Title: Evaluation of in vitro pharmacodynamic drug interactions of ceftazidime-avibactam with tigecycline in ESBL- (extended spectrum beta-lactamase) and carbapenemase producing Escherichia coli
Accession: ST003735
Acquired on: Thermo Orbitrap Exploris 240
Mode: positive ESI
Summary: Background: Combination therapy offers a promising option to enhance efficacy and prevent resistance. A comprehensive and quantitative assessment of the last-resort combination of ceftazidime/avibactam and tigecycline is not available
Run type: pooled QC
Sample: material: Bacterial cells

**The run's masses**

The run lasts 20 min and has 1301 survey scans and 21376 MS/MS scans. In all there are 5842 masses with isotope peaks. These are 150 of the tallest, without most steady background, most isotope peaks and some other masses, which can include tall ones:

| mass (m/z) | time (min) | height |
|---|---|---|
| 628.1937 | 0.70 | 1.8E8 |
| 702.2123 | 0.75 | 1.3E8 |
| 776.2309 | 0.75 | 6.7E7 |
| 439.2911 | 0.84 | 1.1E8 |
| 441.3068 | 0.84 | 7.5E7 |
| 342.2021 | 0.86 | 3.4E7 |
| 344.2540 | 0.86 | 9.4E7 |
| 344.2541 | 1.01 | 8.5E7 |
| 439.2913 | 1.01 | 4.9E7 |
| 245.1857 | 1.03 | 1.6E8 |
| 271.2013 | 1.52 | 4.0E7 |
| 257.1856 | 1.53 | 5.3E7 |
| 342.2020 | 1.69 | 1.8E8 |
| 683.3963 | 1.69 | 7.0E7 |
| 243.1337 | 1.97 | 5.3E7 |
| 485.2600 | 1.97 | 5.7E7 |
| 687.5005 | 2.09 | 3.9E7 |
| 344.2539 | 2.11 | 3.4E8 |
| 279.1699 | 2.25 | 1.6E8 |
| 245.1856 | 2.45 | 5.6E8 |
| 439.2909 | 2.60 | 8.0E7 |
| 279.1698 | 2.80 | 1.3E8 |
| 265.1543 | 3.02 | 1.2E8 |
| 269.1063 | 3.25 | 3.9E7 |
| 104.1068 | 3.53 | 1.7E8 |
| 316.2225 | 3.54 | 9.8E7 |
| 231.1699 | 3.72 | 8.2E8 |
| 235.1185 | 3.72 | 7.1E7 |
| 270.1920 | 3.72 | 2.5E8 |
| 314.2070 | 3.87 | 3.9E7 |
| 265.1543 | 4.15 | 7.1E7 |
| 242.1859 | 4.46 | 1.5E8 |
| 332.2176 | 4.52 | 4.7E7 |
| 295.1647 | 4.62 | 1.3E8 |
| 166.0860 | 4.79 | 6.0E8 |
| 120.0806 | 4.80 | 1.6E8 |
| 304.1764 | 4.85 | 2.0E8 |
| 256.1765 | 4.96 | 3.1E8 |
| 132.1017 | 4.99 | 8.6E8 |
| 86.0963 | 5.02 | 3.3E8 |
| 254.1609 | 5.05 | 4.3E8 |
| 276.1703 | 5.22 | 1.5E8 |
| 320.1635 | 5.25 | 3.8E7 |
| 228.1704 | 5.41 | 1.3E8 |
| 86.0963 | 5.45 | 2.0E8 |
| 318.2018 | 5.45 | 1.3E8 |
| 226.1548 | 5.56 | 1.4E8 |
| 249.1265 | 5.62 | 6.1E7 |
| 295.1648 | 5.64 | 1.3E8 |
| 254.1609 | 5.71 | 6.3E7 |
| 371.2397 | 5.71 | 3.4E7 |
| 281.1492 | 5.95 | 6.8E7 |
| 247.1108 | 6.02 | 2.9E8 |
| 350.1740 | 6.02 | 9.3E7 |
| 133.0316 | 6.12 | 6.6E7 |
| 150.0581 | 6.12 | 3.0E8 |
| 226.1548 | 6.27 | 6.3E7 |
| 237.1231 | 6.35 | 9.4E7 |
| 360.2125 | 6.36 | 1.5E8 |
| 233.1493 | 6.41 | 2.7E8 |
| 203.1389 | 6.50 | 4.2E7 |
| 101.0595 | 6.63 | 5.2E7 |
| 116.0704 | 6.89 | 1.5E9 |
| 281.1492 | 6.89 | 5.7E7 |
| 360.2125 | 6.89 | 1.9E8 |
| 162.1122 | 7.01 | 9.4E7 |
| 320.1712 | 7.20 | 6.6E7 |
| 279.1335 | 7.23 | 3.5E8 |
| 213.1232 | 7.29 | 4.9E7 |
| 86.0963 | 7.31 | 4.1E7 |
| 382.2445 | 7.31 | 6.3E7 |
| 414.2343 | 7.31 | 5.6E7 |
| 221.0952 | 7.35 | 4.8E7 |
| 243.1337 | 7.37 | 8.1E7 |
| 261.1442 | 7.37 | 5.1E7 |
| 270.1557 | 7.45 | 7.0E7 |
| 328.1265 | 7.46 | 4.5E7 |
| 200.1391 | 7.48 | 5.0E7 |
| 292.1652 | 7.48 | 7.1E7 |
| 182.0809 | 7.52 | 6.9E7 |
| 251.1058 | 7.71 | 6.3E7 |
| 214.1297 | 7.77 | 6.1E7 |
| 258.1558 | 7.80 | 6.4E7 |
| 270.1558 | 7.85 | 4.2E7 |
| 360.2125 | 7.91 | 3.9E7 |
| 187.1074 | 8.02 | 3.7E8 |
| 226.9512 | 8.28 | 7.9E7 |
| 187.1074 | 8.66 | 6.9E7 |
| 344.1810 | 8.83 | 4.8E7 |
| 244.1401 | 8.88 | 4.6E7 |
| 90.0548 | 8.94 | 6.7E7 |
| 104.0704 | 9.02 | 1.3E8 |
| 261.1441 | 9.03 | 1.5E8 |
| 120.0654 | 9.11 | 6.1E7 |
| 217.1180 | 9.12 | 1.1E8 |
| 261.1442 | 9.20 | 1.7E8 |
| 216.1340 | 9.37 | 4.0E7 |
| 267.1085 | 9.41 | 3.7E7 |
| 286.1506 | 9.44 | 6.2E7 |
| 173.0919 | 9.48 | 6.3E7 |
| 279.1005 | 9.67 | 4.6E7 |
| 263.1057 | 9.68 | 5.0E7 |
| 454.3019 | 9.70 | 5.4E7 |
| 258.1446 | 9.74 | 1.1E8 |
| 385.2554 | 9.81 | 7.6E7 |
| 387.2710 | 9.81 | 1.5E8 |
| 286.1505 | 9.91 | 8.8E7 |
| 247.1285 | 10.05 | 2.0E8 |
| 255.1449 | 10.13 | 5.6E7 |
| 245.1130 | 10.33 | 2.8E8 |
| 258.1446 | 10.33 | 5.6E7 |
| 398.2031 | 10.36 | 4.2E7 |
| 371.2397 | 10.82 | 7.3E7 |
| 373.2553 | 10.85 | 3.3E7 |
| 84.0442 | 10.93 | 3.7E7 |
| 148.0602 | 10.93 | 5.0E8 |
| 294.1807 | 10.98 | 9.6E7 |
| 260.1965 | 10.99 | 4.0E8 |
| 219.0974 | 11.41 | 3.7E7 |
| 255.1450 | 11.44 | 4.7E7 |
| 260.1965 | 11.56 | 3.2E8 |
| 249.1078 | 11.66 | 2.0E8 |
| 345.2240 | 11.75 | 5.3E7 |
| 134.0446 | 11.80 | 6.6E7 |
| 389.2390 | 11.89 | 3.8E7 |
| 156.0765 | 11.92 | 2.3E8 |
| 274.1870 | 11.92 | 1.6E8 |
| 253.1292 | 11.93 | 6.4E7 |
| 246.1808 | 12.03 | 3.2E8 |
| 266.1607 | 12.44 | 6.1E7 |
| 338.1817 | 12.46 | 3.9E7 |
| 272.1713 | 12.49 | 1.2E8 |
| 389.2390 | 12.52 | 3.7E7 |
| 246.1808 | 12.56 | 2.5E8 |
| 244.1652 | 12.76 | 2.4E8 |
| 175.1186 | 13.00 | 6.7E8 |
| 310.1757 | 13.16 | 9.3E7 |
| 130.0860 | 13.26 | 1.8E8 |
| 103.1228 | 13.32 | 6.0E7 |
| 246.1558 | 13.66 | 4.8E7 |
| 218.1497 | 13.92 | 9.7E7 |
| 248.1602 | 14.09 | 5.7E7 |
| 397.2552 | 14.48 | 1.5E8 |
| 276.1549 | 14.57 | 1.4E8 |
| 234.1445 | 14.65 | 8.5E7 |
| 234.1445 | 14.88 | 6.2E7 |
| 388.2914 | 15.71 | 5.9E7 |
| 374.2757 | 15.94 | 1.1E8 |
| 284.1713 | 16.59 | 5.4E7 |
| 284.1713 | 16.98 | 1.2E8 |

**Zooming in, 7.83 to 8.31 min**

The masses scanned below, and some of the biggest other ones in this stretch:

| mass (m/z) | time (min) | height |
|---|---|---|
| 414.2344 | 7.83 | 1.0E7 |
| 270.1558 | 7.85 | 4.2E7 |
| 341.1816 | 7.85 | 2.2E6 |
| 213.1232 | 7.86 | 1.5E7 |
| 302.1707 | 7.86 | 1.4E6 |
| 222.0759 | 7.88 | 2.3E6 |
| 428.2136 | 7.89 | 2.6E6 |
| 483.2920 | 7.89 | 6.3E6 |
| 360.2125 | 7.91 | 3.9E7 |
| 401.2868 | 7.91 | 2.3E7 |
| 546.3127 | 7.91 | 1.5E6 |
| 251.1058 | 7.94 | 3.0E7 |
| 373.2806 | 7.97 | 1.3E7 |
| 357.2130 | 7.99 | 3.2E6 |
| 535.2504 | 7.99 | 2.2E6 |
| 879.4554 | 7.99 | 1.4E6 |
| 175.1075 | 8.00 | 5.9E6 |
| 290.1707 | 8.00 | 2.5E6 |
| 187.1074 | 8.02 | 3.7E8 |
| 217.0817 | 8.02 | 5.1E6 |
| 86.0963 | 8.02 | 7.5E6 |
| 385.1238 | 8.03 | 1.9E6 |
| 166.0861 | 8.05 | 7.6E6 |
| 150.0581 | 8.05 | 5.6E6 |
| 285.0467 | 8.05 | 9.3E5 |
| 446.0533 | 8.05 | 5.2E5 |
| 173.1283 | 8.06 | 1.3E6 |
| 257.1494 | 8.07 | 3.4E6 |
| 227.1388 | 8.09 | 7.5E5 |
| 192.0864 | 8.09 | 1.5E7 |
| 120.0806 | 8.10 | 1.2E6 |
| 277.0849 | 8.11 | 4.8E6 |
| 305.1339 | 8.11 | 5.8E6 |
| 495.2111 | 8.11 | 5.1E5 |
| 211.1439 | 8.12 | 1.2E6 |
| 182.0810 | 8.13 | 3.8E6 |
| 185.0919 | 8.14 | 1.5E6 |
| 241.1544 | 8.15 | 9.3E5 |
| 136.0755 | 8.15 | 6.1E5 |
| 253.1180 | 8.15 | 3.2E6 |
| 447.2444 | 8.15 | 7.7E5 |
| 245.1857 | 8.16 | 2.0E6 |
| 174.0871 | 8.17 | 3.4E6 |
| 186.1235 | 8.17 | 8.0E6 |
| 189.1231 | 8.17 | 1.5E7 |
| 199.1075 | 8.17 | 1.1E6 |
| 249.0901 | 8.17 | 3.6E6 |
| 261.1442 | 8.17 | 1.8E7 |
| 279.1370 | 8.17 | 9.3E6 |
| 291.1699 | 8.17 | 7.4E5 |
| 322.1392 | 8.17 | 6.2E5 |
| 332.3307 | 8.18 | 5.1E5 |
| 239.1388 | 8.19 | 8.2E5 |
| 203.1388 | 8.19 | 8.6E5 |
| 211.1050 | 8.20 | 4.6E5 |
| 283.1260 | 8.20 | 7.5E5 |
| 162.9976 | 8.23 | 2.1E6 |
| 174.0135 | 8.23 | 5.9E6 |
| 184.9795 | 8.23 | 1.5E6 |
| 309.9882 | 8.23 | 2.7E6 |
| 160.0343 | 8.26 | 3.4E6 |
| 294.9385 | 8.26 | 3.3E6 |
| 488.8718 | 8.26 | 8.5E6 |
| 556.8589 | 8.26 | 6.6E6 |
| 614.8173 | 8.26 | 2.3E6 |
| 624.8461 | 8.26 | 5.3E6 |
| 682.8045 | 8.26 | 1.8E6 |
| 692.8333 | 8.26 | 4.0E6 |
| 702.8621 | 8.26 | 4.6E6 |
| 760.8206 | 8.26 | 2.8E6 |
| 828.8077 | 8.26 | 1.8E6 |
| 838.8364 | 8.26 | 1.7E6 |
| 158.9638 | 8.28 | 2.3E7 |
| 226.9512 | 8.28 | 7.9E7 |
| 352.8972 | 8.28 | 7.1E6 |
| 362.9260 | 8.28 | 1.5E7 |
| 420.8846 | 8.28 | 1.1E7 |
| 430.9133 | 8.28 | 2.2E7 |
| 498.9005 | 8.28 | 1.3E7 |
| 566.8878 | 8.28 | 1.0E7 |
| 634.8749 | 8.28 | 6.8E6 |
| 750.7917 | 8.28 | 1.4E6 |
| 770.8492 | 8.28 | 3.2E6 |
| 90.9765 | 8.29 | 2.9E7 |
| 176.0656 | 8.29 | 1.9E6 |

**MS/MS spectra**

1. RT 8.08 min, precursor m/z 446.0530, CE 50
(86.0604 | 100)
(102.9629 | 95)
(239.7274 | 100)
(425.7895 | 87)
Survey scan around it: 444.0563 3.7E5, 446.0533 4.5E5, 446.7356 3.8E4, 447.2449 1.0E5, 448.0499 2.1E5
Likely inorganic or metal-containing ion.

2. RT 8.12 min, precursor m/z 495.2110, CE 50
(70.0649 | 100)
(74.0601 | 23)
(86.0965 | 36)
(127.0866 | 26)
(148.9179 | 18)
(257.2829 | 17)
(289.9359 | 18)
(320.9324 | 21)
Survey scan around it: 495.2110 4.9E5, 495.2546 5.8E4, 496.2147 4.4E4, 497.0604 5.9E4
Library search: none. No formula scored well. Fragments with one fitting formula: 127.0866 C6H11N2O+, 86.0965 C5H12N+, 74.0601 C3H8NO+, 70.0649 C4H8N+.

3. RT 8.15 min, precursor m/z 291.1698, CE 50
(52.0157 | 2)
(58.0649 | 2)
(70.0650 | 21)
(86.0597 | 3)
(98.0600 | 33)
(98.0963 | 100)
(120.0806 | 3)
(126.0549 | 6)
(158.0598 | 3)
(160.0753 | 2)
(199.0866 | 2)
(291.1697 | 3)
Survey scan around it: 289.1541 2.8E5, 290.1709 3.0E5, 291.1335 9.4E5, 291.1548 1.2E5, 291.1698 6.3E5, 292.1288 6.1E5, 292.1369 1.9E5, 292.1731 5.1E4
Tentatively ethyl piperidinoacetylaminobenzoate, CCOC(=O)c1ccc(NC(=O)CN2CCCCC2)cc1 or a related isomer (C16H22N2O3, [M+H]+). Likely class: Benzene and substituted derivatives. The spectrum may be mixed.
Fragment ions: 70.0650: C4H8N+; 98.0600: C5H8NO+; 98.0963: C6H12N+; 126.0549: C6H8NO2+; 291.1697: precursor
Chance of each structure for C16H22N2O3 [M+H]+: ethyl piperidinoacetylaminobenzoate, CCOC(=O)c1ccc(NC(=O)CN2CCCCC2)cc1 (0.37); CN1CCCCC1C(=O)NC(Cc1ccccc1)C(=O)O (0.05); none of these (0.58)

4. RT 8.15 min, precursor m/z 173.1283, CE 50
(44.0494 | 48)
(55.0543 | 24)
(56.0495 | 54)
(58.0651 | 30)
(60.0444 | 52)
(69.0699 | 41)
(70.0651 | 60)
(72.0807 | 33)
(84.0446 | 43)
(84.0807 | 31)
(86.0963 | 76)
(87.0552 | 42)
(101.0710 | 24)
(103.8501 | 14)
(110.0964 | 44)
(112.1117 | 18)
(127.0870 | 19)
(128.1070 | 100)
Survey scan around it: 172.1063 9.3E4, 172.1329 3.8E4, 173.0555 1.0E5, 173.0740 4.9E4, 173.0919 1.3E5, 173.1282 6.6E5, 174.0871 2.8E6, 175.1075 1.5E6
Composition C8H17N2O2+; not identified further.
Fragment ions: 44.0494: C2H6N+; 55.0543: C4H7+; 56.0495: C3H6N+; 58.0651: C3H8N+; 60.0444: C2H6NO+; 69.0699: C5H9+; 70.0651: C4H8N+; 72.0807: C4H10N+; 84.0446: C4H6NO+; 84.0807: C5H10N+; 86.0963: C5H12N+; 87.0552: C3H7N2O+; 101.0710: C4H9N2O+; 110.0964: C7H12N+; 112.1117: C7H14N+; 127.0870: C6H11N2O+; 128.1070: C7H14NO+

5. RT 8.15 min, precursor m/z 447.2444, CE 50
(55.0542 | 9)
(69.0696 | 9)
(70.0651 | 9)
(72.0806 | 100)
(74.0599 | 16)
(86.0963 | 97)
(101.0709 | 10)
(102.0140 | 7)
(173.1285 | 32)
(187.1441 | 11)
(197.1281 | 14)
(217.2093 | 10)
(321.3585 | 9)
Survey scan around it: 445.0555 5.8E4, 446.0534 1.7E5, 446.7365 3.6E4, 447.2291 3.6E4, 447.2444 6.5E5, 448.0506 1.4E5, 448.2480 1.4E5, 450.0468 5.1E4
C19H35N4O8+; most likely C19H34N4O8 as [M+H]+. No structure assigned. Likely class: Polypeptides.
Fragment ions: 55.0542: C4H7+; 69.0696: C5H9+; 70.0651: C4H8N+; 72.0806: C4H10N+; 74.0599: C3H8NO+; 86.0963: C5H12N+; 101.0709: C4H9N2O+; 173.1285: C8H17N2O2+; 187.1441: C9H19N2O2+; 197.1281: C10H17N2O2+
Chance of each structure for C19H34N4O8 [M+H]+: CCC(C)C(N)C(=O)NC(C(=O)NC(C(=O)NC(CC(=O)O)C(=O)O)C(C)C)C(C)O (in silico) (0.14); none of these (0.86)

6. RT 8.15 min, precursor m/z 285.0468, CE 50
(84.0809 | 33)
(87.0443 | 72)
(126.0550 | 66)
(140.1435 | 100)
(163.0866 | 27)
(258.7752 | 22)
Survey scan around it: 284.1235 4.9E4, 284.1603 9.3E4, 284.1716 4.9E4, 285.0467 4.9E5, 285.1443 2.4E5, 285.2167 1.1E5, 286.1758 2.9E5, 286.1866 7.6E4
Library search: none. No formula scored well. Fragments with one fitting formula: 126.0550 C6H8NO2+, 87.0443 C4H7O2+, 84.0809 C5H10N+.

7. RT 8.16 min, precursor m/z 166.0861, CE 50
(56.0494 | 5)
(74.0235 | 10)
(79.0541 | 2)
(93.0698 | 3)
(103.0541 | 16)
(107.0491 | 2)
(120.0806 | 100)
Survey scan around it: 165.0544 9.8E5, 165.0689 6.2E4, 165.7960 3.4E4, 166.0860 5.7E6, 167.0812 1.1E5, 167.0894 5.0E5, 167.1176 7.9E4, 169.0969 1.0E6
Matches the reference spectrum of Phenylalanine. Formula C9H11NO2, ion [M+H]+, structure NC(Cc1ccccc1)C(=O)O.
Fragment ions: 79.0541: C6H7+; 93.0698: C7H9+; 103.0541: C8H7+; 107.0491: C7H7O+; 120.0806: C8H10N+

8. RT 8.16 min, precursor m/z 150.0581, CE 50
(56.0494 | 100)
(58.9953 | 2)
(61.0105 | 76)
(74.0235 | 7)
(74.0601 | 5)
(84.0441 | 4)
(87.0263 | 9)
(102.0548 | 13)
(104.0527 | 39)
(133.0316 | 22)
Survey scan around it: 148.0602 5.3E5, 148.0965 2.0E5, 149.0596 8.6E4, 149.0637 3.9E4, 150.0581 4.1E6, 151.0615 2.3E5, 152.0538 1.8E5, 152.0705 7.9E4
[M+H]+, C5H11NO2S, O=C(O)C(N)CCSC, Methionine [level 2].
Fragment ions: 56.0494: C3H6N+; 58.9953: C2H3S+; 61.0105: C2H5S+; 74.0235: C2H4NO2+; 74.0601: C3H8NO+; 84.0441: C4H6NO+; 87.0263: C4H7S+; 102.0548: C4H8NO2+; 104.0527: C4H10NS+; 133.0316: C5H9O2S+

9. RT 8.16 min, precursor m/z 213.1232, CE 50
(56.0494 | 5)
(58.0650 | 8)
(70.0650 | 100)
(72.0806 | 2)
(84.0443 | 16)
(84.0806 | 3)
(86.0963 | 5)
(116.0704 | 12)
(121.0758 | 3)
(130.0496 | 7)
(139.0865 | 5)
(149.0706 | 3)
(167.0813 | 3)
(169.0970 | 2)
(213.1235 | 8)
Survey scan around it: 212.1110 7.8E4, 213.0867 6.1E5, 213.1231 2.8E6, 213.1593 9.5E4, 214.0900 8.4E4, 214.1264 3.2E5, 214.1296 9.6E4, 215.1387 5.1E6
Composition C10H17N2O3+; not identified further. Likely class: Carboxylic acids and derivatives.
Fragment ions: 56.0494: C3H6N+; 58.0650: C3H8N+; 70.0650: C4H8N+; 84.0443: C4H6NO+; 86.0963: C5H12N+; 116.0704: C5H10NO2+; 130.0496: C5H8NO3+; 139.0865: C7H11N2O+; 213.1235: precursor

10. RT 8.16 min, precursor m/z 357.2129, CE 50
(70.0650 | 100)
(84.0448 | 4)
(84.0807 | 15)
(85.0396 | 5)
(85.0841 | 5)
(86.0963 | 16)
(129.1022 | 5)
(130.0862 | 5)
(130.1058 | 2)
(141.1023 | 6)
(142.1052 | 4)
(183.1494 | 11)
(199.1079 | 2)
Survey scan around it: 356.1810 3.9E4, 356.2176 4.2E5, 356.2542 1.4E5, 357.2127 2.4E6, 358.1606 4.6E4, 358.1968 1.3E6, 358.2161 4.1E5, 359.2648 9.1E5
C16H29N4O5+; most likely C16H28N4O5 as [M+H]+. No structure assigned.
Fragment ions: 70.0650: C4H8N+; 84.0807: C5H10N+; 85.0396: C3H5N2O+; 86.0963: C5H12N+; 129.1022: C6H13N2O+; 130.0862: C6H12NO2+; 141.1023: C7H13N2O+; 183.1494: C10H19N2O+

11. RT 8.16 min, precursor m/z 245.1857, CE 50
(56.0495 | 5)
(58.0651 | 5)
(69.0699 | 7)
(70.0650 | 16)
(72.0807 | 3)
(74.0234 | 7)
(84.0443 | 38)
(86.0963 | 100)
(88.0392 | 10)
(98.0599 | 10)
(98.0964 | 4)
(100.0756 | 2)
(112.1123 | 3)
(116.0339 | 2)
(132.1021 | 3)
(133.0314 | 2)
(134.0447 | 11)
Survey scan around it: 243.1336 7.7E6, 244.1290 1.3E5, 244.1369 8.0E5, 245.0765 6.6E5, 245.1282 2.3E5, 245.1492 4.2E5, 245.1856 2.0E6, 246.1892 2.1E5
Composition C12H25N2O3+; not identified further. Likely class: Carboxylic acids and derivatives.
Fragment ions: 56.0495: C3H6N+; 58.0651: C3H8N+; 69.0699: C5H9+; 70.0650: C4H8N+; 74.0234: C2H4NO2+; 84.0443: C4H6NO+; 86.0963: C5H12N+; 88.0392: C3H6NO2+; 98.0599: C5H8NO+; 98.0964: C6H12N+

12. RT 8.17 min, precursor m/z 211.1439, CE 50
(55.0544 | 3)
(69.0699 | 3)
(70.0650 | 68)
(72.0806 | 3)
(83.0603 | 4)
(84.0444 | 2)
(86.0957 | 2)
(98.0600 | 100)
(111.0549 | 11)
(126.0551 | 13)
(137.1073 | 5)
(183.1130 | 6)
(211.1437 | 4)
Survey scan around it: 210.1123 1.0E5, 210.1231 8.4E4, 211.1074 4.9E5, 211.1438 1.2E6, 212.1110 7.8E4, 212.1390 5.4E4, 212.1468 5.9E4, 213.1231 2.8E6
Composition C11H19N2O2+; not identified further. Likely class: Carboxylic acids and derivatives.
Fragment ions: 70.0650: C4H8N+; 98.0600: C5H8NO+; 111.0549: C5H7N2O+; 126.0551: C6H8NO2+; 137.1073: C8H13N2+; 183.1130: C9H15N2O2+; 211.1437: precursor

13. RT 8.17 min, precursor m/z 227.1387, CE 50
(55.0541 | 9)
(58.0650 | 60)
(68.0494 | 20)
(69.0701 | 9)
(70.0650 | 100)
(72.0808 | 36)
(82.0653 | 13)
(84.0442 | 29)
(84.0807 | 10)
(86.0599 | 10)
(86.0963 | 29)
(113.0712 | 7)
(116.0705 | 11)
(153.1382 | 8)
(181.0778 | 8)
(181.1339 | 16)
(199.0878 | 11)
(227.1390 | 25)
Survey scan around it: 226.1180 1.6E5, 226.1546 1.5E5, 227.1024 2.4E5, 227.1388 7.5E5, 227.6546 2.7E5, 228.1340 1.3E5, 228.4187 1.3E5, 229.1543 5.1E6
C11H19N2O3+; most likely C11H18N2O3 as [M+H]+. No structure assigned. Likely class: Carboxylic acids and derivatives.
Fragment ions: 55.0541: C4H7+; 58.0650: C3H8N+; 68.0494: C4H6N+; 69.0701: C5H9+; 70.0650: C4H8N+; 72.0808: C4H10N+; 82.0653: C5H8N+; 84.0442: C4H6NO+; 84.0807: C5H10N+; 86.0599: C4H8NO+; 86.0963: C5H12N+; 113.0712: C5H9N2O+; 116.0705: C5H10NO2+; 153.1382: C9H17N2+; 181.1339: C10H17N2O+; 227.1390: precursor
Chance of each structure for C11H18N2O3 [M+H]+: cyclo(L-Leu-L-4-Hyp), CC(C)CC1NC(=O)C2CC(O)CN2C1=O (0.12); CC(C)CC1NC(=O)C2C(O)CCN2C1=O (0.10); CCC(C)C1NC(=O)C2C(O)CCN2C1=O (0.07); CCC(C)C1NC(=O)C2CCC(O)N2C1=O (0.04); Staphyloamide A, CCC(C)C1NC(=O)C2(O)CCCN2C1=O (0.04); none of these (0.63)

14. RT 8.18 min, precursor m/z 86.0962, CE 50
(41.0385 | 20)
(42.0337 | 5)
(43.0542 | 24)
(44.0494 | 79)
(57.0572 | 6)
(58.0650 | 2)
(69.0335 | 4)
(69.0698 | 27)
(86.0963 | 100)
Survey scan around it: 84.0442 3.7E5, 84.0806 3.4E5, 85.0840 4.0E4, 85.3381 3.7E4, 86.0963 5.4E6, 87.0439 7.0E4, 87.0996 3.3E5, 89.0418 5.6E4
Composition C5H12N+; not identified further.
Fragment ions: 41.0385: C3H5+; 42.0337: C2H4N+; 43.0542: C3H7+; 44.0494: C2H6N+; 69.0698: C5H9+; 86.0963: precursor

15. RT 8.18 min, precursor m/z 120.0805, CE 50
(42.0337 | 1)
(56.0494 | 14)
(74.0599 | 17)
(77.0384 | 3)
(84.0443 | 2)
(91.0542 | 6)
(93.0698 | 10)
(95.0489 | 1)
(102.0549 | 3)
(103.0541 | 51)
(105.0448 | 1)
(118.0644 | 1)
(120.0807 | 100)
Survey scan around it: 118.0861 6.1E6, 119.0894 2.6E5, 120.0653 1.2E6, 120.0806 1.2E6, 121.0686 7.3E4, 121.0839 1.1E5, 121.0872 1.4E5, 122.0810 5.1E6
Composition C8H10N+; not identified further. Possibly formed in the source.
Fragment ions: 56.0494: C3H6N+; 77.0384: C6H5+; 91.0542: C7H7+; 93.0698: C7H9+; 103.0541: C8H7+; 120.0807: precursor

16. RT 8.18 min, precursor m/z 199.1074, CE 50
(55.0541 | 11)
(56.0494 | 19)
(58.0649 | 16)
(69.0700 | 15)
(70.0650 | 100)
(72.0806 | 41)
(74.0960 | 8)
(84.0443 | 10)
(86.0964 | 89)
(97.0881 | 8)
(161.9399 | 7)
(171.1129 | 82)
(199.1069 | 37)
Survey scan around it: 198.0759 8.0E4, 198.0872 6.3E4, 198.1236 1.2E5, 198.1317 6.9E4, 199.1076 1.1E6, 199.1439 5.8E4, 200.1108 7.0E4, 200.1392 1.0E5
C9H15N2O3+; most likely C9H14N2O3 as [M+H]+. No structure assigned. Likely class: Carboxylic acids and derivatives.
Fragment ions: 55.0541: C4H7+; 56.0494: C3H6N+; 58.0649: C3H8N+; 69.0700: C5H9+; 70.0650: C4H8N+; 72.0806: C4H10N+; 74.0960: C4H12N+; 84.0443: C4H6NO+; 86.0964: C5H12N+; 171.1129: C8H15N2O2+; 199.1069: precursor

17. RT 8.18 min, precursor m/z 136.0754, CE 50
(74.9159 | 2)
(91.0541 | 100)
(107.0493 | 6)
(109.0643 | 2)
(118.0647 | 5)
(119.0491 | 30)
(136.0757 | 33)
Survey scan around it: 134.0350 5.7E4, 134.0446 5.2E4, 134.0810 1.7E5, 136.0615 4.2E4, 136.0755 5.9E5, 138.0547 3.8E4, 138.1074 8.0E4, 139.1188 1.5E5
Composition C8H10NO+; not identified further. Possibly formed in the source.
Fragment ions: 91.0541: C7H7+; 107.0493: C7H7O+; 118.0647: C8H8N+; 119.0491: C8H7O+; 136.0757: precursor

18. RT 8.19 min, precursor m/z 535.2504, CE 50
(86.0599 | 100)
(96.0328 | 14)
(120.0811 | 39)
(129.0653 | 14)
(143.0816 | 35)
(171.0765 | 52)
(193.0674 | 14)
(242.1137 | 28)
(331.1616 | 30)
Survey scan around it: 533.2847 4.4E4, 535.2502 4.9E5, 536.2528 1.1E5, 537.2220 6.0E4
C24H35N6O8+; most likely C24H34N6O8 as [M+H]+. No structure assigned. Likely class: Carboxylic acids and derivatives.
Fragment ions: 86.0599: C4H8NO+; 120.0811: C8H10N+; 129.0653: C5H9N2O2+; 143.0816: C6H11N2O2+; 171.0765: C7H11N2O3+; 242.1137: C10H16N3O4+; 331.1616: C13H23N4O6+
Chance of each structure for C24H34N6O8 [M+H]+: CC(NC(=O)C(C)NC(=O)CNC(=O)C1CC(O)CN1C(=O)C(Cc1ccccc1)NC(=O)CN)C(=O)O (in silico) (0.14); none of these (0.86)

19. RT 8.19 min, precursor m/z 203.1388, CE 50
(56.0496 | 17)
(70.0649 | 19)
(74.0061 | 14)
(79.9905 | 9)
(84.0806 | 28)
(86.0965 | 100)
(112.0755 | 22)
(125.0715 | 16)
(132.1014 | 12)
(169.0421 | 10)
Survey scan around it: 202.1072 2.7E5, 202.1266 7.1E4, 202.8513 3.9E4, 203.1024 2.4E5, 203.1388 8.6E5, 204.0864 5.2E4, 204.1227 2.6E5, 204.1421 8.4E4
C9H19N2O3+; most likely C9H18N2O3 as [M+H]+. No structure assigned. Likely class: Carboxylic acids and derivatives.
Fragment ions: 56.0496: C3H6N+; 70.0649: C4H8N+; 84.0806: C5H10N+; 86.0965: C5H12N+; 112.0755: C6H10NO+; 125.0715: C6H9N2O+; 132.1014: C6H14NO2+

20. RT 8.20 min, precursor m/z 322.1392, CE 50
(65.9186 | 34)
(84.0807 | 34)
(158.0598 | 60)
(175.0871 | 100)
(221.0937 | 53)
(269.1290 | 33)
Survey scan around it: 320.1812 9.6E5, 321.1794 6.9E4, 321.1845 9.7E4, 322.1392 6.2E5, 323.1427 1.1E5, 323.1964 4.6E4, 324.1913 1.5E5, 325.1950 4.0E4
C15H20N3O5+; most likely C15H19N3O5 as [M+H]+. No structure assigned.
Fragment ions: 84.0807: C5H10N+; 158.0598: C10H8NO+; 175.0871: C10H11N2O+; 221.0937: C14H11N3+•
Chance of each structure for C15H19N3O5 [M+H]+: CC(O)C(NC(=O)C(N)CC1C(=O)Nc2ccccc21)C(=O)O (in silico) (0.06); CC(O)C(NC(=O)C(N)Cc1c[nH]c2ccc(O)cc12)C(=O)O (in silico) (0.03); CC(O)C(N)C(=O)NC(Cc1c[nH]c2ccc(O)cc12)C(=O)O (in silico) (0.03); none of these (0.88)

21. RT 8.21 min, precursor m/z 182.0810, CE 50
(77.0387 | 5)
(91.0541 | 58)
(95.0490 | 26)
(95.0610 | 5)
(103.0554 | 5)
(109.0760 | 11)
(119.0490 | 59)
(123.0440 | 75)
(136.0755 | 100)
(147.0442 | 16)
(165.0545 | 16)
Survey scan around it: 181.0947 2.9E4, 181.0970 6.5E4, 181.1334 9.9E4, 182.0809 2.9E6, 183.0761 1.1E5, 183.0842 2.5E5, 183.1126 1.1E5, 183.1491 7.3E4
[M+H]+, C9H11NO3, NC(Cc1ccc(O)cc1)C(=O)O, Tyrosine [level 2] Regioisomers cannot be ruled out by MS2.
Fragment ions: 91.0541: C7H7+; 95.0490: C6H7O+; 119.0490: C8H7O+; 123.0440: C7H7O2+; 136.0755: C8H10NO+; 147.0442: C9H7O2+; 165.0545: C9H9O3+

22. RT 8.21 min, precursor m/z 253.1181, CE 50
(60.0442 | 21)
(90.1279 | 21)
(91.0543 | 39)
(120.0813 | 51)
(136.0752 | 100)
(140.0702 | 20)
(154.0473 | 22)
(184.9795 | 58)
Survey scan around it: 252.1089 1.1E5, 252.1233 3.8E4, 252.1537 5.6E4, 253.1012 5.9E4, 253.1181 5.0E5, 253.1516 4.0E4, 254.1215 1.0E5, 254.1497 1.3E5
C12H17N2O4+; most likely C12H16N2O4 as [M+H]+. No structure assigned. Likely class: Carboxylic acids and derivatives.
Fragment ions: 60.0442: C2H6NO+; 91.0543: C7H7+; 120.0813: C8H10N+; 136.0752: C8H10NO+; 140.0702: C7H10NO2+
Chance of each structure for C12H16N2O4 [M+H]+: CC(N)C(=O)NC(Cc1ccc(O)cc1)C(=O)O (0.06); H-Phe-Ser-OH, NC(Cc1ccccc1)C(=O)NC(CO)C(=O)O (0.04); Ser-phe, NC(CO)C(=O)NC(Cc1ccccc1)C(=O)O (0.04); none of these (0.86)

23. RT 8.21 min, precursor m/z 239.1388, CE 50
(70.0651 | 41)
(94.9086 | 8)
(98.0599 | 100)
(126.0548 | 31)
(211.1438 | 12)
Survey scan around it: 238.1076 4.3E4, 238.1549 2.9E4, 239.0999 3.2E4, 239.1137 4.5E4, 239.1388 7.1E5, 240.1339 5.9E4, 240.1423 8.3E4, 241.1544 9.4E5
Composition C12H19N2O3+; not identified further.
Fragment ions: 70.0651: C4H8N+; 98.0599: C5H8NO+; 126.0548: C6H8NO2+; 211.1438: C11H19N2O2+
Chance of each structure for C12H18N2O3 [M+H]+: O=C1CCCN1CC(=O)N1CC(O)(C2CC2)C1 (0.14); none of these (0.86)

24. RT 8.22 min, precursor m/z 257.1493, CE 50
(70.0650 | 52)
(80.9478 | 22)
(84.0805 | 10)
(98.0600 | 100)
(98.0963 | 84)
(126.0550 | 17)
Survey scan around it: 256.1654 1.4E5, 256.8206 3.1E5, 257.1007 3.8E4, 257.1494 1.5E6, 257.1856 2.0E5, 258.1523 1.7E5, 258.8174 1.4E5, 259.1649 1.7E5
Composition C12H21N2O4+; not identified further.
Fragment ions: 70.0650: C4H8N+; 84.0805: C5H10N+; 98.0600: C5H8NO+; 98.0963: C6H12N+; 126.0550: C6H8NO2+
Chance of each structure for C12H20N2O4 [M+H]+: CCC(C)C(NC(=O)C1CCCN1C=O)C(=O)O (in silico) (0.06); CC(C)CC(NC(=O)C1CCCN1C=O)C(=O)O (in silico) (0.04); none of these (0.90)

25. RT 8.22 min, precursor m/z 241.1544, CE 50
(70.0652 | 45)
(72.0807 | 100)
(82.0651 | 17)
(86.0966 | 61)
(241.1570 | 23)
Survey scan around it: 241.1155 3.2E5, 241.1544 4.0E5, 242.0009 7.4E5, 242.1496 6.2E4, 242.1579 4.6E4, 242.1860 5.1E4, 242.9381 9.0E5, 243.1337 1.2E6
Composition C12H21N2O3+; not identified further. Likely class: Carboxylic acids and derivatives.
Fragment ions: 70.0652: C4H8N+; 72.0807: C4H10N+; 82.0651: C5H8N+; 86.0966: C5H12N+; 241.1570: precursor

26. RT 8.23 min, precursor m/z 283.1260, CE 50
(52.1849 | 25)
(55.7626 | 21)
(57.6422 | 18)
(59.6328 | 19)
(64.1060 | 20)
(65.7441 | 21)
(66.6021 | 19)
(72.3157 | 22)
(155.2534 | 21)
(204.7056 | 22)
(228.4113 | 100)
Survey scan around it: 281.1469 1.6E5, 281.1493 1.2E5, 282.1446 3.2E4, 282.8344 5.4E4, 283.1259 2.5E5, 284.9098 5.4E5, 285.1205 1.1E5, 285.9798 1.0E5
Composition C11H20N2NaO5+; not identified further. This scan alone may not settle the call. Much of the strong signal is not assigned to this ion.

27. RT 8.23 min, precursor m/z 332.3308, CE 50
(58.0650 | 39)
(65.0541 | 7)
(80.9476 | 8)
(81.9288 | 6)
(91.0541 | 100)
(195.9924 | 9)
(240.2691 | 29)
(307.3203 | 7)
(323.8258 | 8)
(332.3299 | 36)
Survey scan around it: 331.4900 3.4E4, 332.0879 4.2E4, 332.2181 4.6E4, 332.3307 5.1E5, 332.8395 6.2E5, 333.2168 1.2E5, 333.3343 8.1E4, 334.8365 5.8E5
[M]+ of C23H42N: Benzyl-dimethyl-tetradecylammonium, CCCCCCCCCCCCCC[N+](C)(C)Cc1ccccc1, or an isomer much like it. Likely class: Benzene and substituted derivatives.
Fragment ions: 58.0650: C3H8N+; 91.0541: C7H7+; 240.2691: C16H34N+; 332.3299: precursor

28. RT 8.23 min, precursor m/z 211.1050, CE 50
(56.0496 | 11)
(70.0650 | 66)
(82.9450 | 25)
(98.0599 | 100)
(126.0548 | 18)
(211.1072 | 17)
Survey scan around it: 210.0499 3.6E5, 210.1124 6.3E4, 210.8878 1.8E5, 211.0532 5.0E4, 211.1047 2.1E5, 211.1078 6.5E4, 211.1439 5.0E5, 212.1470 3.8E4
C8H16N2NaO3+; most likely C8H16N2O3 as [M+Na]+. No structure assigned. Another ion of the same compound would help confirm this. The spectrum may be mixed.
Fragment ions: 56.0496: C3H6N+; 70.0650: C4H8N+; 98.0599: C5H8NO+; 126.0548: C6H8NO2+; 211.1072: precursor

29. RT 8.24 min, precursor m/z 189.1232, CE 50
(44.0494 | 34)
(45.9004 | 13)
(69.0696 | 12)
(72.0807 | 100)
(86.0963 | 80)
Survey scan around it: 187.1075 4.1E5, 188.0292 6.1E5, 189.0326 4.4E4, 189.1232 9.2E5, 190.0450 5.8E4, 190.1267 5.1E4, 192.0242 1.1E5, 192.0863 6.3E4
C8H17N2O3+; most likely C8H16N2O3 as [M+H]+. No structure assigned. Likely class: Carboxylic acids and derivatives.
Fragment ions: 44.0494: C2H6N+; 69.0696: C5H9+; 72.0807: C4H10N+; 86.0963: C5H12N+

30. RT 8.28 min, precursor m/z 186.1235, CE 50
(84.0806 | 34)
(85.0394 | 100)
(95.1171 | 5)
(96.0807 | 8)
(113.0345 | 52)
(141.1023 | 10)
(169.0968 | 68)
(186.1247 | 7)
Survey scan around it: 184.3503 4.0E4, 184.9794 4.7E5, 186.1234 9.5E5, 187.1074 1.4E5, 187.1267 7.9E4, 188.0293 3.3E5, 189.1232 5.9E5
Composition C8H16N3O2+; not identified further. Likely class: Carboxylic acids and derivatives.
Fragment ions: 84.0806: C5H10N+; 85.0394: C3H5N2O+; 96.0807: C6H10N+; 113.0345: C4H5N2O2+; 141.1023: C7H13N2O+; 169.0968: C8H13N2O2+; 186.1247: precursor
Chance of each structure for C8H15N3O2 [M+H]+: NCCCCC1NC(=O)CNC1=O (0.34); none of these (0.66)

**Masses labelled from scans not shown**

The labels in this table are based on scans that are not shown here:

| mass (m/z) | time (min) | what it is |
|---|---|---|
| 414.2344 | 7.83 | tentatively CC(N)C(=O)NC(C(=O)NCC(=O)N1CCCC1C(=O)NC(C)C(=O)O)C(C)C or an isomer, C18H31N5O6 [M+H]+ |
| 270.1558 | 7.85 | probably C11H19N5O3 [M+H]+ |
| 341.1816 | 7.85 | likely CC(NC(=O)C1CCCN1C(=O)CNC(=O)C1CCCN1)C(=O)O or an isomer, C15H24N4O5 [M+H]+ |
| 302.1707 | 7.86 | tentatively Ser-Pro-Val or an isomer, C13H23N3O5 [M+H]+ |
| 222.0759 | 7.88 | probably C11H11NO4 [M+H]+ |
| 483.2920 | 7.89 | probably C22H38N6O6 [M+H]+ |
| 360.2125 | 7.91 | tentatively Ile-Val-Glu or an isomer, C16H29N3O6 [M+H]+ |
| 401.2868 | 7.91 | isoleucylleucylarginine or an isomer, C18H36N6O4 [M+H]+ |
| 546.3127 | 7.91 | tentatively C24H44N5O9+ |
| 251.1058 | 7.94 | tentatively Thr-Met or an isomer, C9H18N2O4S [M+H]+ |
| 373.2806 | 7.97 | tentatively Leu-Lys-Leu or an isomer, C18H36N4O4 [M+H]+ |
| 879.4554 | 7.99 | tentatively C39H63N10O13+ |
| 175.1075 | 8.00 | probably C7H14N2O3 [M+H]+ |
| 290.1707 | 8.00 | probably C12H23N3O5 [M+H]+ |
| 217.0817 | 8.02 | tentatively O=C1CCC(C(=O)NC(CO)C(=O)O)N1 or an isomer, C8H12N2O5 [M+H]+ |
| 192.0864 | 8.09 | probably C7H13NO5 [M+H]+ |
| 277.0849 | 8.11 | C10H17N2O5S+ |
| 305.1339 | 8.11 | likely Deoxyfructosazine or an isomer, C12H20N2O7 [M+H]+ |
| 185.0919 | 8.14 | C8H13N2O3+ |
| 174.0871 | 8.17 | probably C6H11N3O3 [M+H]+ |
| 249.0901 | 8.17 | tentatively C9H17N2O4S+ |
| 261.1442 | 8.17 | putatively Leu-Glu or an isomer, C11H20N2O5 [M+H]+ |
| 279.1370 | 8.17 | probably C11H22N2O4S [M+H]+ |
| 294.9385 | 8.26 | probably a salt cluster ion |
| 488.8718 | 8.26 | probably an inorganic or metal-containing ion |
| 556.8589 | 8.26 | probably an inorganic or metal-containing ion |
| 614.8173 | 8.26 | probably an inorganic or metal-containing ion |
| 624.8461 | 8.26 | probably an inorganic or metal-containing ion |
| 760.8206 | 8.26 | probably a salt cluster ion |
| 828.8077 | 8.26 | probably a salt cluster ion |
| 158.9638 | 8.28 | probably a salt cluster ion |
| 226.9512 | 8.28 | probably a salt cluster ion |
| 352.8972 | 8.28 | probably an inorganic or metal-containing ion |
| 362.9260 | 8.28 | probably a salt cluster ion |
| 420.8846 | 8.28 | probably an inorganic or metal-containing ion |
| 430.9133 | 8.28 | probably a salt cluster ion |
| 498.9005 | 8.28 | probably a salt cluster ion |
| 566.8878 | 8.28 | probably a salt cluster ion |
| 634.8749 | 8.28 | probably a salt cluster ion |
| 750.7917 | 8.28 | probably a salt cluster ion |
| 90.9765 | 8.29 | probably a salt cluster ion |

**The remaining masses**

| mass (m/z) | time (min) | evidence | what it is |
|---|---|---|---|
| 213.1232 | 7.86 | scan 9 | C10H17N2O3+ |
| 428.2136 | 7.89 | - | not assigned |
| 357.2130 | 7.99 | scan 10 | probably C16H28N4O5 [M+H]+ |
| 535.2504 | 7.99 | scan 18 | probably C24H34N6O8 [M+H]+ |
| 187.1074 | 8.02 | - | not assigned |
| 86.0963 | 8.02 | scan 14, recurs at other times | C5H12N+ (perhaps background, or a peak's tail) |
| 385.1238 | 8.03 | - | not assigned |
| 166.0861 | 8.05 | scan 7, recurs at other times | putatively Phenylalanine, C9H11NO2 [M+H]+ (perhaps background, or a peak's tail) |
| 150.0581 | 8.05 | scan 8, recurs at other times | putatively Methionine, C5H11NO2S [M+H]+ (perhaps background, or a peak's tail) |
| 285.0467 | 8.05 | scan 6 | not assigned |
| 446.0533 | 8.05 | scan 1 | probably an inorganic or metal-containing ion |
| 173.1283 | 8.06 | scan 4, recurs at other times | C8H17N2O2+ (perhaps background, or a peak's tail) |
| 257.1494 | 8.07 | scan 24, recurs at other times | C12H21N2O4+ (perhaps background, or a peak's tail) |
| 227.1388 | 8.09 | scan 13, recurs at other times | probably C11H18N2O3 [M+H]+ (perhaps background, or a peak's tail) |
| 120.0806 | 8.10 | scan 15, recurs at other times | C8H10N+ (perhaps background, or a peak's tail) |
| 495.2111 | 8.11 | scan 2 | not assigned |
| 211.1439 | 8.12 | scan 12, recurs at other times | C11H19N2O2+ (perhaps background, or a peak's tail) |
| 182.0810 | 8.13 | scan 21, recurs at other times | putatively Tyrosine, C9H11NO3 [M+H]+ (perhaps background, or a peak's tail) |
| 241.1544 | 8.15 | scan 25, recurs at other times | C12H21N2O3+ (perhaps background, or a peak's tail) |
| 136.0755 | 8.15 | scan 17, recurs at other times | C8H10NO+ (perhaps background, or a peak's tail) |
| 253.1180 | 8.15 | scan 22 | probably C12H16N2O4 [M+H]+ |
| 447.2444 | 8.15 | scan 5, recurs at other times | probably C19H34N4O8 [M+H]+ (perhaps background, or a peak's tail) |
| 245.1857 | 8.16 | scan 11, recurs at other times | C12H25N2O3+ (perhaps background, or a peak's tail) |
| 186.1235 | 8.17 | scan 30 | C8H16N3O2+ |
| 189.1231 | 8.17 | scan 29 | probably C8H16N2O3 [M+H]+ |
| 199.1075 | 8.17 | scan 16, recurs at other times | probably C9H14N2O3 [M+H]+ (perhaps background, or a peak's tail) |
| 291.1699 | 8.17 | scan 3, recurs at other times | tentatively ethyl piperidinoacetylaminobenzoate or an isomer, C16H22N2O3 [M+H]+ (the spectrum may be mixed) (perhaps background, or a peak's tail) |
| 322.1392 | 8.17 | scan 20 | probably C15H19N3O5 [M+H]+ |
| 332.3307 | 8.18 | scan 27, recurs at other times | Benzyl-dimethyl-tetradecylammonium or an isomer, C23H42N [M]+, usually a lab contaminant (perhaps background, or a peak's tail) |
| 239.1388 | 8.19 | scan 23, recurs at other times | C12H19N2O3+ (perhaps background, or a peak's tail) |
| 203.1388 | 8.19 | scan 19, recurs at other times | probably C9H18N2O3 [M+H]+ (perhaps background, or a peak's tail) |
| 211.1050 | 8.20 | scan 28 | probably C8H16N2O3 [M+Na]+ (the spectrum may be mixed) |
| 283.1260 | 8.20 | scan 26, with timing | probably [M+Na]+ of the molecule that gives 261.1442 (putatively Leu-Glu or an isomer) |
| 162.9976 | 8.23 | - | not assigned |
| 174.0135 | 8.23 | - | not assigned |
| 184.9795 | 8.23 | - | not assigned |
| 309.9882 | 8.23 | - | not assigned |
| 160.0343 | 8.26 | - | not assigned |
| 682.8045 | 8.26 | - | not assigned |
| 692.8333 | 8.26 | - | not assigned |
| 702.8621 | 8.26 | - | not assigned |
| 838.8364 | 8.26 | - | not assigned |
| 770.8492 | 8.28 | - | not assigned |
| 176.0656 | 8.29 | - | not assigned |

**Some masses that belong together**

- At 8.17 min, 2 masses probably come from one molecule, putatively Leu-Glu or an isomer (C11H20N2O5): 261.1442 [M+H]+ and 283.1260 [M+Na]+.